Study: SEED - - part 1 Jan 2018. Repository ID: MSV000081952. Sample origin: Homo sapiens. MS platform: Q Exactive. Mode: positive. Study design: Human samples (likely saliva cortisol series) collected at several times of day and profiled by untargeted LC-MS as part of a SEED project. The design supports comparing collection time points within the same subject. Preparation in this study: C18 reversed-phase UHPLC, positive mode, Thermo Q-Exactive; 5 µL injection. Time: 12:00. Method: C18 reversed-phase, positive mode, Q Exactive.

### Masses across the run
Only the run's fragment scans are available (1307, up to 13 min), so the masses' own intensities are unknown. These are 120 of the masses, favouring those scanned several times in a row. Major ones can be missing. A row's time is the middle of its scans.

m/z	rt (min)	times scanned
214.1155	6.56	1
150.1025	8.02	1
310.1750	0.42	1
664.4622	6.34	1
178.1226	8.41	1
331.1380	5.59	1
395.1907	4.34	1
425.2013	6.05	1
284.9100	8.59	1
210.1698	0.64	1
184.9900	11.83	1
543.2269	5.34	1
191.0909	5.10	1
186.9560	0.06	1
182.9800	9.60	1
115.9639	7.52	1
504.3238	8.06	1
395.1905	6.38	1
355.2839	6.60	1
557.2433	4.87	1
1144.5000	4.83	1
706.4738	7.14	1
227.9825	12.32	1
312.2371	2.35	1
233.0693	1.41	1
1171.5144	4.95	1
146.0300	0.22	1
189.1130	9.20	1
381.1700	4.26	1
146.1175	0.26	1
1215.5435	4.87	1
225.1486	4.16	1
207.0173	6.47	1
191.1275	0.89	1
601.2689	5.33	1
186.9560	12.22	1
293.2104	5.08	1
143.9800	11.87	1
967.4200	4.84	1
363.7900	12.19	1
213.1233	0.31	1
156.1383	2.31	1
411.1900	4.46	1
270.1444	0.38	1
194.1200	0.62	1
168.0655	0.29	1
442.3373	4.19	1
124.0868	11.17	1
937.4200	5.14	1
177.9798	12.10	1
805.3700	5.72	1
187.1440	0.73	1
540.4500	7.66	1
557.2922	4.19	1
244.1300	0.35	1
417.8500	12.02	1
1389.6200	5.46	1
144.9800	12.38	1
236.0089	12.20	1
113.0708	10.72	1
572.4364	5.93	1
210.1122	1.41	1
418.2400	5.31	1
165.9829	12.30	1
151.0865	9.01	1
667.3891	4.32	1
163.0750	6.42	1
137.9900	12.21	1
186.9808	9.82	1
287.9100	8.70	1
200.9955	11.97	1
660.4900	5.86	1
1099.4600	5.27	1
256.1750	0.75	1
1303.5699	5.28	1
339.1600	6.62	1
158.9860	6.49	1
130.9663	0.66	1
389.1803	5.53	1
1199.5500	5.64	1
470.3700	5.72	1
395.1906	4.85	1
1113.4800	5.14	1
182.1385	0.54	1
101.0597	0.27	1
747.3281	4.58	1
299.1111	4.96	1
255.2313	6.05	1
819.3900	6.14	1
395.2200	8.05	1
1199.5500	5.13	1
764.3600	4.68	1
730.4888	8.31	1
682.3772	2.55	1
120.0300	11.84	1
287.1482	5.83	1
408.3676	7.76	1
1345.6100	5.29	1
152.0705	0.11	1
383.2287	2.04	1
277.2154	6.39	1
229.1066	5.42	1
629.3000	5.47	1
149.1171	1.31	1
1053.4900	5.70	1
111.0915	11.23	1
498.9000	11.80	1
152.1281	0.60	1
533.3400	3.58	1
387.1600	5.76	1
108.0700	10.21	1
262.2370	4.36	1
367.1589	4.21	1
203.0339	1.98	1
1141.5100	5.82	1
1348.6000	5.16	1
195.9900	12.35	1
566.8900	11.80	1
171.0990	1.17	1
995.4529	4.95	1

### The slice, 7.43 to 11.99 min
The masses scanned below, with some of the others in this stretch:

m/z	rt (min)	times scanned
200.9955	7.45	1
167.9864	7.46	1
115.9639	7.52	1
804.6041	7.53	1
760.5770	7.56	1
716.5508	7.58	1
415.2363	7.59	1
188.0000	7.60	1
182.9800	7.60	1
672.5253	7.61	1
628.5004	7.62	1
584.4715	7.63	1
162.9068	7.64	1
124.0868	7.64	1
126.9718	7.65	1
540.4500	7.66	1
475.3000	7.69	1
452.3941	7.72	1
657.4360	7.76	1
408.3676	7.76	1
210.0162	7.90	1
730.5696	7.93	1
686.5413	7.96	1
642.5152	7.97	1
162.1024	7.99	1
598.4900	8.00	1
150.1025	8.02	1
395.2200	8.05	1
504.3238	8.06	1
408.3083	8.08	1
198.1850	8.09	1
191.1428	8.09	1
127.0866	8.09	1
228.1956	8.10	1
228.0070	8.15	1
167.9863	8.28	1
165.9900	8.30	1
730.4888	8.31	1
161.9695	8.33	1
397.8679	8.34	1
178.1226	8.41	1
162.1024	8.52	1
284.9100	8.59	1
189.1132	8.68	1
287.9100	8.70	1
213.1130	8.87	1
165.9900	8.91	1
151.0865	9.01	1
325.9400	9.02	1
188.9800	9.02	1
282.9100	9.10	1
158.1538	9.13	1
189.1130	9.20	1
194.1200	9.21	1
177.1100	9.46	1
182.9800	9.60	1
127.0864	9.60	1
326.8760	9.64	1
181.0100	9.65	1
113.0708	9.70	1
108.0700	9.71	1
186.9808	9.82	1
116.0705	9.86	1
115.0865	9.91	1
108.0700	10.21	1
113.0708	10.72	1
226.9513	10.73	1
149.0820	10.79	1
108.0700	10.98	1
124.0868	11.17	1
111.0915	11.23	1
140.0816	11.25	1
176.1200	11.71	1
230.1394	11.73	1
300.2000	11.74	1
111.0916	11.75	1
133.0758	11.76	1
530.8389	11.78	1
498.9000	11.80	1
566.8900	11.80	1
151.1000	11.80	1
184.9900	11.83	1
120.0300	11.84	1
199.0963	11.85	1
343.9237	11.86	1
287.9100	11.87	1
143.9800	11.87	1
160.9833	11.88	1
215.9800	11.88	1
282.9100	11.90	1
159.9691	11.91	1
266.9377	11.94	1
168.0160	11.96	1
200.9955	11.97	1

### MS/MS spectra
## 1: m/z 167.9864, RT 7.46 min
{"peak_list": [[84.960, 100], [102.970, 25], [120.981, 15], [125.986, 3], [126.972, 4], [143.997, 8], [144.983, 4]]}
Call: Likely inorganic or metal-containing ion. (p = 0.80)

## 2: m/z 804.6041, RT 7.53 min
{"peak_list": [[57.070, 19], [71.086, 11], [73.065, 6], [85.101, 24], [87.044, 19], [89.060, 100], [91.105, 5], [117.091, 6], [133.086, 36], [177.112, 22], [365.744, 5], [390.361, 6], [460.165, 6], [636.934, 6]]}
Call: [M+NH4]+ of C40H82O14; a weak lead is CCCCCCCCCCCCCCOCCOCCOCCOCCOCCOCCOCCOCCOCCOCCOCCOCCOCCO or something close to it. (p = 0.50) Class: Organooxygen compounds.

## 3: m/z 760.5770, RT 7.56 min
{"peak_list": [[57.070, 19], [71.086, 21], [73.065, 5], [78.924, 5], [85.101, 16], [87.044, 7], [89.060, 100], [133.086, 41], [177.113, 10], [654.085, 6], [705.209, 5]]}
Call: [M+NH4]+ of C38H78O13; a weak lead is CCCCCCCCCCCCCCOCCOCCOCCOCCOCCOCCOCCOCCOCCOCCOCCOCCO or something close to it. (p = 0.52)

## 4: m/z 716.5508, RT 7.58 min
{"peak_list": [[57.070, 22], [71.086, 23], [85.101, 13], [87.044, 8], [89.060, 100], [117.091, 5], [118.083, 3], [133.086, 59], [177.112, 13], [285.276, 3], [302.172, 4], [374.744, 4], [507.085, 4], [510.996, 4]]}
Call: [M+NH4]+ of C36H74O12; a weak lead is CCCCCCCCCCCCCCOCCOCCOCCOCCOCCOCCOCCOCCOCCOCCOCCO or something close to it. (p = 0.56) Class: Organooxygen compounds.

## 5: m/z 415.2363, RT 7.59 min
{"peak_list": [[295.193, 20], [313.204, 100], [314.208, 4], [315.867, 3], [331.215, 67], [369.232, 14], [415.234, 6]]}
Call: Losses from the precursor: CH2O2 to 369.232. Candidate ion formulas, none certain: C19H35N4O4S+ 0.17. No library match.

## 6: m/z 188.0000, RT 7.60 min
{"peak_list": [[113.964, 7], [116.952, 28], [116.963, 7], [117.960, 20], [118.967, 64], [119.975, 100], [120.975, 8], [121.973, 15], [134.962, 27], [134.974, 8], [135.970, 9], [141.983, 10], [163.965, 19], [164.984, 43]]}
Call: Likely inorganic or metal-containing ion. (p = 0.80)

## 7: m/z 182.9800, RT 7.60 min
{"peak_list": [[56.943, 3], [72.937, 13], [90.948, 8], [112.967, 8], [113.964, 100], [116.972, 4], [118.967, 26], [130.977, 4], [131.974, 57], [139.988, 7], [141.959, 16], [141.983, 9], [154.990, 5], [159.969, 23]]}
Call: Likely inorganic or metal-containing ion. (p = 0.80)

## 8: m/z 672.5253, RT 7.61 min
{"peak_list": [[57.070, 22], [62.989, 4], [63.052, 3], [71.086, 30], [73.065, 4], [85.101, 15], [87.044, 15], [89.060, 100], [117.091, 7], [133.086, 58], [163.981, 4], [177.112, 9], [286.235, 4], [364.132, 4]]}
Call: [M+NH4]+ of C34H70O11; a weak lead is CCCCCCCCCCCCCCOCCOCCOCCOCCOCCOCCOCCOCCOCCOCCO or something close to it. (p = 0.60)

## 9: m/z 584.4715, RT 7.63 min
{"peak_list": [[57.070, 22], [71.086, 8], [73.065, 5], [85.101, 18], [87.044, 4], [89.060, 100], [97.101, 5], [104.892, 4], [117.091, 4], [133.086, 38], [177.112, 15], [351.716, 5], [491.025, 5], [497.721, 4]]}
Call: [M+NH4]+ of C30H62O9; a weak lead is CCCCCCCCCCCCCCOCCOCCOCCOCCOCCOCCOCCOCCO or something close to it. (p = 0.60)

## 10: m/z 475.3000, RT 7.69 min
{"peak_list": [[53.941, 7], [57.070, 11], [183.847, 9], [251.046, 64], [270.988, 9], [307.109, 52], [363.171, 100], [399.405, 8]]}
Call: [M+H]+ of C28H43O4P; best candidate, uncertain: bis(2,4-ditert-butylphenyl) hydrogen phosphate, CC(C)(C)c1ccc(OP(=O)(O)Oc2ccc(C(C)(C)C)cc2C(C)(C)C)c(C(C)(C)C)c1. (p = 0.57).
Ranked candidates for C28H43O4P [M+H]+: 57% bis(2,4-ditert-butylphenyl) hydrogen phosphate, CC(C)(C)c1ccc(OP(=O)(O)Oc2ccc(C(C)(C)C)cc2C(C)(C)C)c(C(C)(C)C)c1; 43% not listed

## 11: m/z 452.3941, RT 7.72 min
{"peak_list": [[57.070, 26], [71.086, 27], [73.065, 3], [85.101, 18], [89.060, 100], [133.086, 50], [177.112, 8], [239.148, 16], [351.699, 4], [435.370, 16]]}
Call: Losses from the precursor: NH3 to 435.370. [M+NH4]+ of C24H50O6; a weak lead is CCCCCCCCCCCCCCOCCOCCOCCOCCOCCO or something close to it. (p = 0.55)

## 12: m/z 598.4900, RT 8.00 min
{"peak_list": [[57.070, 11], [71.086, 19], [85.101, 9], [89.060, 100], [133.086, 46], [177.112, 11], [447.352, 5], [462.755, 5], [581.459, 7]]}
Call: [M+NH4]+ of C31H64O9; a weak lead is CCCCCCCCCCCCCCCOCCOCCOCCOCCOCCOCCOCCOCCO or something close to it. (p = 0.63)

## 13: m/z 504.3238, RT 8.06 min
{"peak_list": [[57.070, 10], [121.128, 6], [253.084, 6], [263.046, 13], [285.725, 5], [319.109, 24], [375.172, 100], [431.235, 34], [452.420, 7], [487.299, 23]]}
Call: Losses from the precursor: NH3 to 487.299. [M+NH4]+ of C29H43O4P; best candidate, uncertain: CC(C)(C)c1cc2c(c(C(C)(C)C)c1)OP(=O)(O)Oc1c(cc(C(C)(C)C)cc1C(C)(C)C)C2. (p = 0.62).
Ranked candidates for C29H43O4P [M+NH4]+: 62% CC(C)(C)c1cc2c(c(C(C)(C)C)c1)OP(=O)(O)Oc1c(cc(C(C)(C)C)cc1C(C)(C)C)C2; 38% not listed

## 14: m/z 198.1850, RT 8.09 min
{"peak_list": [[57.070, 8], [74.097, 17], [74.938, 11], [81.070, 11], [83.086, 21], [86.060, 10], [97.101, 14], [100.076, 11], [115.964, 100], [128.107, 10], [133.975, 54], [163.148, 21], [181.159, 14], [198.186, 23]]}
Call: Losses from the precursor: NH3 to 181.159, H2O + NH3 to 163.148. Composition C12H24NO+; not identified further. Some main peaks are unassigned, so the spectrum may be mixed.

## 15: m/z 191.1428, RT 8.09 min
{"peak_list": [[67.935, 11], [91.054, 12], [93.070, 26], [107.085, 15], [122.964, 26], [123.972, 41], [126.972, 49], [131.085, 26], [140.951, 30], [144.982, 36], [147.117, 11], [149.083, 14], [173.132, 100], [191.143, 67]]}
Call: Losses from the precursor: H2O to 173.132. Composition C13H19O+; not identified further.

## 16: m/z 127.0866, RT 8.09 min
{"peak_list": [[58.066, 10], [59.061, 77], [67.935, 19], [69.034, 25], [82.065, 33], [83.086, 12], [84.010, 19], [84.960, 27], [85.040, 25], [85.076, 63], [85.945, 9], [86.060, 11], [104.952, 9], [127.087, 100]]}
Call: Losses from the precursor: C2H2O to 85.076, C3H6 to 85.040, CH3NO to 82.065. [M+H]+ of C6H10N2O; best candidate, uncertain: 2,4-dimethyl-4,5-dihydro-1H-pyrimidin-6-one, CC1=NC(C)CC(=O)N1. (p = 0.61).
Ranked candidates for C6H10N2O [M+H]+: 61% 2,4-dimethyl-4,5-dihydro-1H-pyrimidin-6-one, CC1=NC(C)CC(=O)N1; 4% 2-methyl-1,4,5,6-tetrahydro-1,3-diazepin-7-one, CC1=NCCCC(=O)N1; 35% not listed

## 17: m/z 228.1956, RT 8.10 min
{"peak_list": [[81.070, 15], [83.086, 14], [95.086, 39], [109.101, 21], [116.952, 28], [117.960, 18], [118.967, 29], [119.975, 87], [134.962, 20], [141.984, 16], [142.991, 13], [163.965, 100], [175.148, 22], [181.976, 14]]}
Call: Ion formula probably C13H26NO2+. This spectrum alone may not be enough to confirm it. Some main peaks are unassigned, so the spectrum may be mixed.

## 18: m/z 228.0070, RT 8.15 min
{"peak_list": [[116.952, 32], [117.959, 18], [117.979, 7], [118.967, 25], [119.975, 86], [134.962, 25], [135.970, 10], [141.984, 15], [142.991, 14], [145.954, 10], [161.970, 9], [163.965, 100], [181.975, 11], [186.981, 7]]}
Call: Likely inorganic or metal-containing ion. (p = 0.80)

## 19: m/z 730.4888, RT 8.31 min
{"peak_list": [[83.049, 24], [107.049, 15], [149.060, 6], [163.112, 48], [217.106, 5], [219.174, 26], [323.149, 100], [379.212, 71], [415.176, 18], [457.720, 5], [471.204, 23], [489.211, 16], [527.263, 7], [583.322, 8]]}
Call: Ion C42H68NO9+, likely [M+NH4]+ of C42H64O9; structure open. (p = 0.88). Class: Benzene and substituted derivatives.
Ranked candidates for C42H64O9 [M+NH4]+: 12% CCC(=O)OCC(CO)(COC(=O)CCc1cc(C(C)(C)C)c(O)c(C(C)(C)C)c1)COC(=O)CCc1cc(C(C)(C)C)c(O)c(C(C)(C)C)c1 (in silico); 8% CC(C)(C)c1cc(CCC(=O)OCC(CO)(COCC2CO2)COC(=O)CCc2cc(C(C)(C)C)c(O)c(C(C)(C)C)c2)cc(C(C)(C)C)c1O (in silico); 80% not listed

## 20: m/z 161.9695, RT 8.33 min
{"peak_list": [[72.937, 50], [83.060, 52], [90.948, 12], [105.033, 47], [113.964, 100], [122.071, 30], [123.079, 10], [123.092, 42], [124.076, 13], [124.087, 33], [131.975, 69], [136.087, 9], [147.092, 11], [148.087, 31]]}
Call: No confident formula. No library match.

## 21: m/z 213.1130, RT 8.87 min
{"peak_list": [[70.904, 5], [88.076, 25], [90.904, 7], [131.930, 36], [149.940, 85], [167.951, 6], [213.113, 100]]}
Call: Likely inorganic or metal-containing ion. (p = 0.80)

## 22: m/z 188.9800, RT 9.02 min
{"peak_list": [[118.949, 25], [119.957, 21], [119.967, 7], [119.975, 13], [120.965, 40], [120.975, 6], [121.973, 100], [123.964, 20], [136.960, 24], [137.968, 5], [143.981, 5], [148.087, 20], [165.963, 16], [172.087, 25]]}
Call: Likely inorganic or metal-containing ion. (p = 0.80)

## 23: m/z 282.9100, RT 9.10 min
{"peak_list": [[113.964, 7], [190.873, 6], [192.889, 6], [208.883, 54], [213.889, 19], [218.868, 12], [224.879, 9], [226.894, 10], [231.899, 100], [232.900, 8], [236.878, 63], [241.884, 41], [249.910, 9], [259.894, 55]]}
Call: Likely inorganic or metal-containing ion. (p = 0.80)

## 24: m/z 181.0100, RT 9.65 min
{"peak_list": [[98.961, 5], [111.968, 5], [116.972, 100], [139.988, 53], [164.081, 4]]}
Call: Likely inorganic or metal-containing ion. (p = 0.80)

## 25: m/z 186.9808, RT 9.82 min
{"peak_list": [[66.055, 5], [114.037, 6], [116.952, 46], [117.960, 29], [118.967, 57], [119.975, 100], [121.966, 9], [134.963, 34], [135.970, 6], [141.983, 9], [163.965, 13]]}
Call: Likely inorganic or metal-containing ion. (p = 0.80)

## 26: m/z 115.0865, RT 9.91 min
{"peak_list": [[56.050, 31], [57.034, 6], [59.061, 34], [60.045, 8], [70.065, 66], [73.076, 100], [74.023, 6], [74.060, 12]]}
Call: Losses from the precursor: C2H2O to 73.076, CH3NO to 70.065. Ion C5H11N2O+, likely [M+H]+ of C5H10N2O; structure open. (p = 0.74).
Ranked candidates for C5H10N2O [M+H]+: 10% N-ethanimidoyl-N-methylacetamide, CC(=N)N(C)C(C)=O; 90% not listed

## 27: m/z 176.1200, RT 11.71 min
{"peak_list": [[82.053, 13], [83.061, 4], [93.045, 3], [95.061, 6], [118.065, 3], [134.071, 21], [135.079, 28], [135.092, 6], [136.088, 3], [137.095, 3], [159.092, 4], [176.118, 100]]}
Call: Ion C10H14N3+, likely [M+H]+ of C10H13N3; structure open. (p = 0.89)

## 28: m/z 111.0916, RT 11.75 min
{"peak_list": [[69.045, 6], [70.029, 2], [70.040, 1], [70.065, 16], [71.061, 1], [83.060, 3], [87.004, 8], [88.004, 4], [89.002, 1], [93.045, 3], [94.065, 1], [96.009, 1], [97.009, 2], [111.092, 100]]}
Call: Losses from the precursor: C2H4 to 83.060, C3H6 to 69.045. Composition C6H11N2+; not identified further. This scan alone may not settle the call. (p = 0.98)

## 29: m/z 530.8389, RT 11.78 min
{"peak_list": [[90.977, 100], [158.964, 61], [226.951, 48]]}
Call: Likely salt cluster ion: C5H9O12Cl2Na7K+. (p = 0.85)

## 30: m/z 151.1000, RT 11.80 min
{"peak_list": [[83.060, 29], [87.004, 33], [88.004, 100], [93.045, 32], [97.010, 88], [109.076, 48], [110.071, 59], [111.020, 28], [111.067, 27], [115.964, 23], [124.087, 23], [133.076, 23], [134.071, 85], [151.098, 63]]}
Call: Ion formula probably C7H11N4+.

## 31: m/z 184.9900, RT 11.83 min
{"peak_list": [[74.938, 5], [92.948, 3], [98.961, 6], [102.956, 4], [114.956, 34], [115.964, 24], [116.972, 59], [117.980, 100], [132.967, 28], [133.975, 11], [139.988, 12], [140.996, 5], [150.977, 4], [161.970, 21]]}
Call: Likely inorganic or metal-containing ion. (p = 0.80)

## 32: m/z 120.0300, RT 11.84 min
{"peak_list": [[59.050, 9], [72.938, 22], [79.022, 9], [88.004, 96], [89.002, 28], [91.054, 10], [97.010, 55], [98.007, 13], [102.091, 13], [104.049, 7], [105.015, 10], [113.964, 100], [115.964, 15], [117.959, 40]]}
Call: Losses from the precursor: CH4O to 88.004. No confident formula. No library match.

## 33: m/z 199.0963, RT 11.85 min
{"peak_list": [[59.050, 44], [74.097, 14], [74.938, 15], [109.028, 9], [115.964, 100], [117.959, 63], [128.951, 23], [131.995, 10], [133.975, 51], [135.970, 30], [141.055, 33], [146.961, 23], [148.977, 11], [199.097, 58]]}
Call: Ion formula probably C10H15O4+. This spectrum alone may not be enough to confirm it. Some main peaks are unassigned, so the spectrum may be mixed.

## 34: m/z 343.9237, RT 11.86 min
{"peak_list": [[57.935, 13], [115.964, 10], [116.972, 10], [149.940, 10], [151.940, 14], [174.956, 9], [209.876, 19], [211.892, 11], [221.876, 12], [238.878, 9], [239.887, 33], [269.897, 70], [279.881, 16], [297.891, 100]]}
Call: Likely inorganic or metal-containing ion. (p = 0.80)

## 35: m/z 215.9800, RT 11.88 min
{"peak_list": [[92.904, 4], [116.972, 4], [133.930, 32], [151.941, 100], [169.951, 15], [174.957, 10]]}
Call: Likely inorganic or metal-containing ion. (p = 0.80)

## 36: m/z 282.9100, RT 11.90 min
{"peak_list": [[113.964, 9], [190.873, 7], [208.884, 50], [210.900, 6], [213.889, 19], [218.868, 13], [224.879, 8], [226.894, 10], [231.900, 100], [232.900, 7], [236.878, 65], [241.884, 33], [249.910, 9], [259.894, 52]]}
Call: Likely inorganic or metal-containing ion. (p = 0.80)

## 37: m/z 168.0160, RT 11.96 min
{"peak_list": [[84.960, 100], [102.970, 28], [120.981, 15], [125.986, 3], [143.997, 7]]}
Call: Likely inorganic or metal-containing ion. (p = 0.80)

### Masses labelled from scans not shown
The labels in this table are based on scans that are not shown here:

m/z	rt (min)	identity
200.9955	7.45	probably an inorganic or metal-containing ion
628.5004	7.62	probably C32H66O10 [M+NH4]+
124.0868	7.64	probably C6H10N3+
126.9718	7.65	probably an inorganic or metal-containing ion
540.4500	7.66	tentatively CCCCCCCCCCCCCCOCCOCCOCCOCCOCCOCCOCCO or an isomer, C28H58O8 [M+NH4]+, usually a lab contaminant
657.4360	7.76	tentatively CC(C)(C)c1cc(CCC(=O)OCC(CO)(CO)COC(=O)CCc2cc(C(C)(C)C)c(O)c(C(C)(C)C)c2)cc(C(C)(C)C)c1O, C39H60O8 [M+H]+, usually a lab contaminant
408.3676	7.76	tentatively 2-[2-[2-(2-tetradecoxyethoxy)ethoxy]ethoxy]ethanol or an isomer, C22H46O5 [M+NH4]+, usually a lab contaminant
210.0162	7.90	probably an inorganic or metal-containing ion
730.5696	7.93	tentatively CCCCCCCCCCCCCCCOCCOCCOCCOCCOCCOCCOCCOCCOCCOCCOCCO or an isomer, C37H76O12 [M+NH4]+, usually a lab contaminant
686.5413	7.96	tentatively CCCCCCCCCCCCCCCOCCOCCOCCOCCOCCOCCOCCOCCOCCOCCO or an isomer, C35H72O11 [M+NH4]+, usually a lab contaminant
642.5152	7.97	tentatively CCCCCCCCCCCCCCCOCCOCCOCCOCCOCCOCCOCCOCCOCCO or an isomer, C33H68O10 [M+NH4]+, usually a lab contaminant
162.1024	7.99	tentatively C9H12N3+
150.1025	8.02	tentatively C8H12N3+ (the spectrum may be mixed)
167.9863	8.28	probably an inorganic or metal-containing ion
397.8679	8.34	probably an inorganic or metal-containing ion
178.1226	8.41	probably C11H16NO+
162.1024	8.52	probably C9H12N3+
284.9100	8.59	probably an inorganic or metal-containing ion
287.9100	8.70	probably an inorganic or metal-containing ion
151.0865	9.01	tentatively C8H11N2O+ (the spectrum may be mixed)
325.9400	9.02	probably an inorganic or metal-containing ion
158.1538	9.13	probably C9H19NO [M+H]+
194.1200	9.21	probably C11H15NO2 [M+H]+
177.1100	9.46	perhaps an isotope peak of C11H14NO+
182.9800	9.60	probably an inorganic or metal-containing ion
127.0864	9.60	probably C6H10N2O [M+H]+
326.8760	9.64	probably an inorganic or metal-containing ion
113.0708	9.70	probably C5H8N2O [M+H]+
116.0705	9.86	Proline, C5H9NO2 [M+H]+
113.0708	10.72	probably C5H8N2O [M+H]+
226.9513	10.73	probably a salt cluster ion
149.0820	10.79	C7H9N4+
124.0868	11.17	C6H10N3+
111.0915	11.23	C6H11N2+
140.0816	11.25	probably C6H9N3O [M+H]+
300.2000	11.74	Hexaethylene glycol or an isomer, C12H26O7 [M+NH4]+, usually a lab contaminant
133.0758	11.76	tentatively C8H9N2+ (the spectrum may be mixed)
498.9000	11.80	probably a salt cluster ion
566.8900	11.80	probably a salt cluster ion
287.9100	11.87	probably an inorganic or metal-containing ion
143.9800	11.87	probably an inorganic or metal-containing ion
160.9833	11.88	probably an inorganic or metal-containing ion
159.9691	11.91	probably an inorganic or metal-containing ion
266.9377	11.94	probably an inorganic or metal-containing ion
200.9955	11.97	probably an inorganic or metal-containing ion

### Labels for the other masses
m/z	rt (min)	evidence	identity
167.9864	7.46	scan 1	probably an inorganic or metal-containing ion
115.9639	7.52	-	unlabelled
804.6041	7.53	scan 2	tentatively CCCCCCCCCCCCCCOCCOCCOCCOCCOCCOCCOCCOCCOCCOCCOCCOCCOCCO or an isomer, C40H82O14 [M+NH4]+, usually a lab contaminant
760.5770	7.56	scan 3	tentatively CCCCCCCCCCCCCCOCCOCCOCCOCCOCCOCCOCCOCCOCCOCCOCCOCCO or an isomer, C38H78O13 [M+NH4]+, usually a lab contaminant
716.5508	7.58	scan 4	tentatively CCCCCCCCCCCCCCOCCOCCOCCOCCOCCOCCOCCOCCOCCOCCOCCO or an isomer, C36H74O12 [M+NH4]+, usually a lab contaminant
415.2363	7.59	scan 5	unlabelled
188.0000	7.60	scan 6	probably an inorganic or metal-containing ion
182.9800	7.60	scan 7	probably an inorganic or metal-containing ion
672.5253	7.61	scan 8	tentatively CCCCCCCCCCCCCCOCCOCCOCCOCCOCCOCCOCCOCCOCCOCCO or an isomer, C34H70O11 [M+NH4]+, usually a lab contaminant
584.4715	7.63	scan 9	tentatively CCCCCCCCCCCCCCOCCOCCOCCOCCOCCOCCOCCOCCO or an isomer, C30H62O9 [M+NH4]+, usually a lab contaminant
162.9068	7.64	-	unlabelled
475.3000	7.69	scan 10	tentatively bis(2,4-ditert-butylphenyl) hydrogen phosphate, C28H43O4P [M+H]+, usually a lab contaminant
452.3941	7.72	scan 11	tentatively CCCCCCCCCCCCCCOCCOCCOCCOCCOCCO or an isomer, C24H50O6 [M+NH4]+, usually a lab contaminant
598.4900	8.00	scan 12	tentatively CCCCCCCCCCCCCCCOCCOCCOCCOCCOCCOCCOCCOCCO or an isomer, C31H64O9 [M+NH4]+, usually a lab contaminant
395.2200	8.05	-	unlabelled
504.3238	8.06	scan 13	tentatively CC(C)(C)c1cc2c(c(C(C)(C)C)c1)OP(=O)(O)Oc1c(cc(C(C)(C)C)cc1C(C)(C)C)C2, C29H43O4P [M+NH4]+, usually a lab contaminant
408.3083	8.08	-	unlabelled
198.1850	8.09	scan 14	probably C12H24NO+ (the spectrum may be mixed)
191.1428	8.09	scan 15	probably C13H19O+
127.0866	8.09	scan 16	tentatively 2,4-dimethyl-4,5-dihydro-1H-pyrimidin-6-one, C6H10N2O [M+H]+
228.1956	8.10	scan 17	tentatively C13H26NO2+ (the spectrum may be mixed)
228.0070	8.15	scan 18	probably an inorganic or metal-containing ion
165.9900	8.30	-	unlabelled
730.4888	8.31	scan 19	probably C42H64O9 [M+NH4]+
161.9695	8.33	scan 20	unlabelled
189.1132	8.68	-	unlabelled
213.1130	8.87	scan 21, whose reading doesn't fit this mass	unlabelled
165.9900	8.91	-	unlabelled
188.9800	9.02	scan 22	probably an inorganic or metal-containing ion
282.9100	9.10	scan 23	probably an inorganic or metal-containing ion
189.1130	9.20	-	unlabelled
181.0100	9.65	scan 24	probably an inorganic or metal-containing ion
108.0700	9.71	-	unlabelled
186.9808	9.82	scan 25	probably an inorganic or metal-containing ion
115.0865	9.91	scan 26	probably C5H10N2O [M+H]+
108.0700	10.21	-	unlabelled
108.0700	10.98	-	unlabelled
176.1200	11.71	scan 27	probably C10H13N3 [M+H]+
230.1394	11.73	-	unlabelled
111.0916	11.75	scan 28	probably C6H11N2+
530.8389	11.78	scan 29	probably a salt cluster ion
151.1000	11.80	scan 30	tentatively C7H11N4+
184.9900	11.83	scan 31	probably an inorganic or metal-containing ion
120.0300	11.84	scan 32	unlabelled
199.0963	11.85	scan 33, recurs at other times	tentatively C10H15O4+ (the spectrum may be mixed) (perhaps background, or a peak's tail)
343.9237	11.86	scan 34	probably an inorganic or metal-containing ion
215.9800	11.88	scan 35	probably an inorganic or metal-containing ion
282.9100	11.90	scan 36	probably an inorganic or metal-containing ion
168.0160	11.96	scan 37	probably an inorganic or metal-containing ion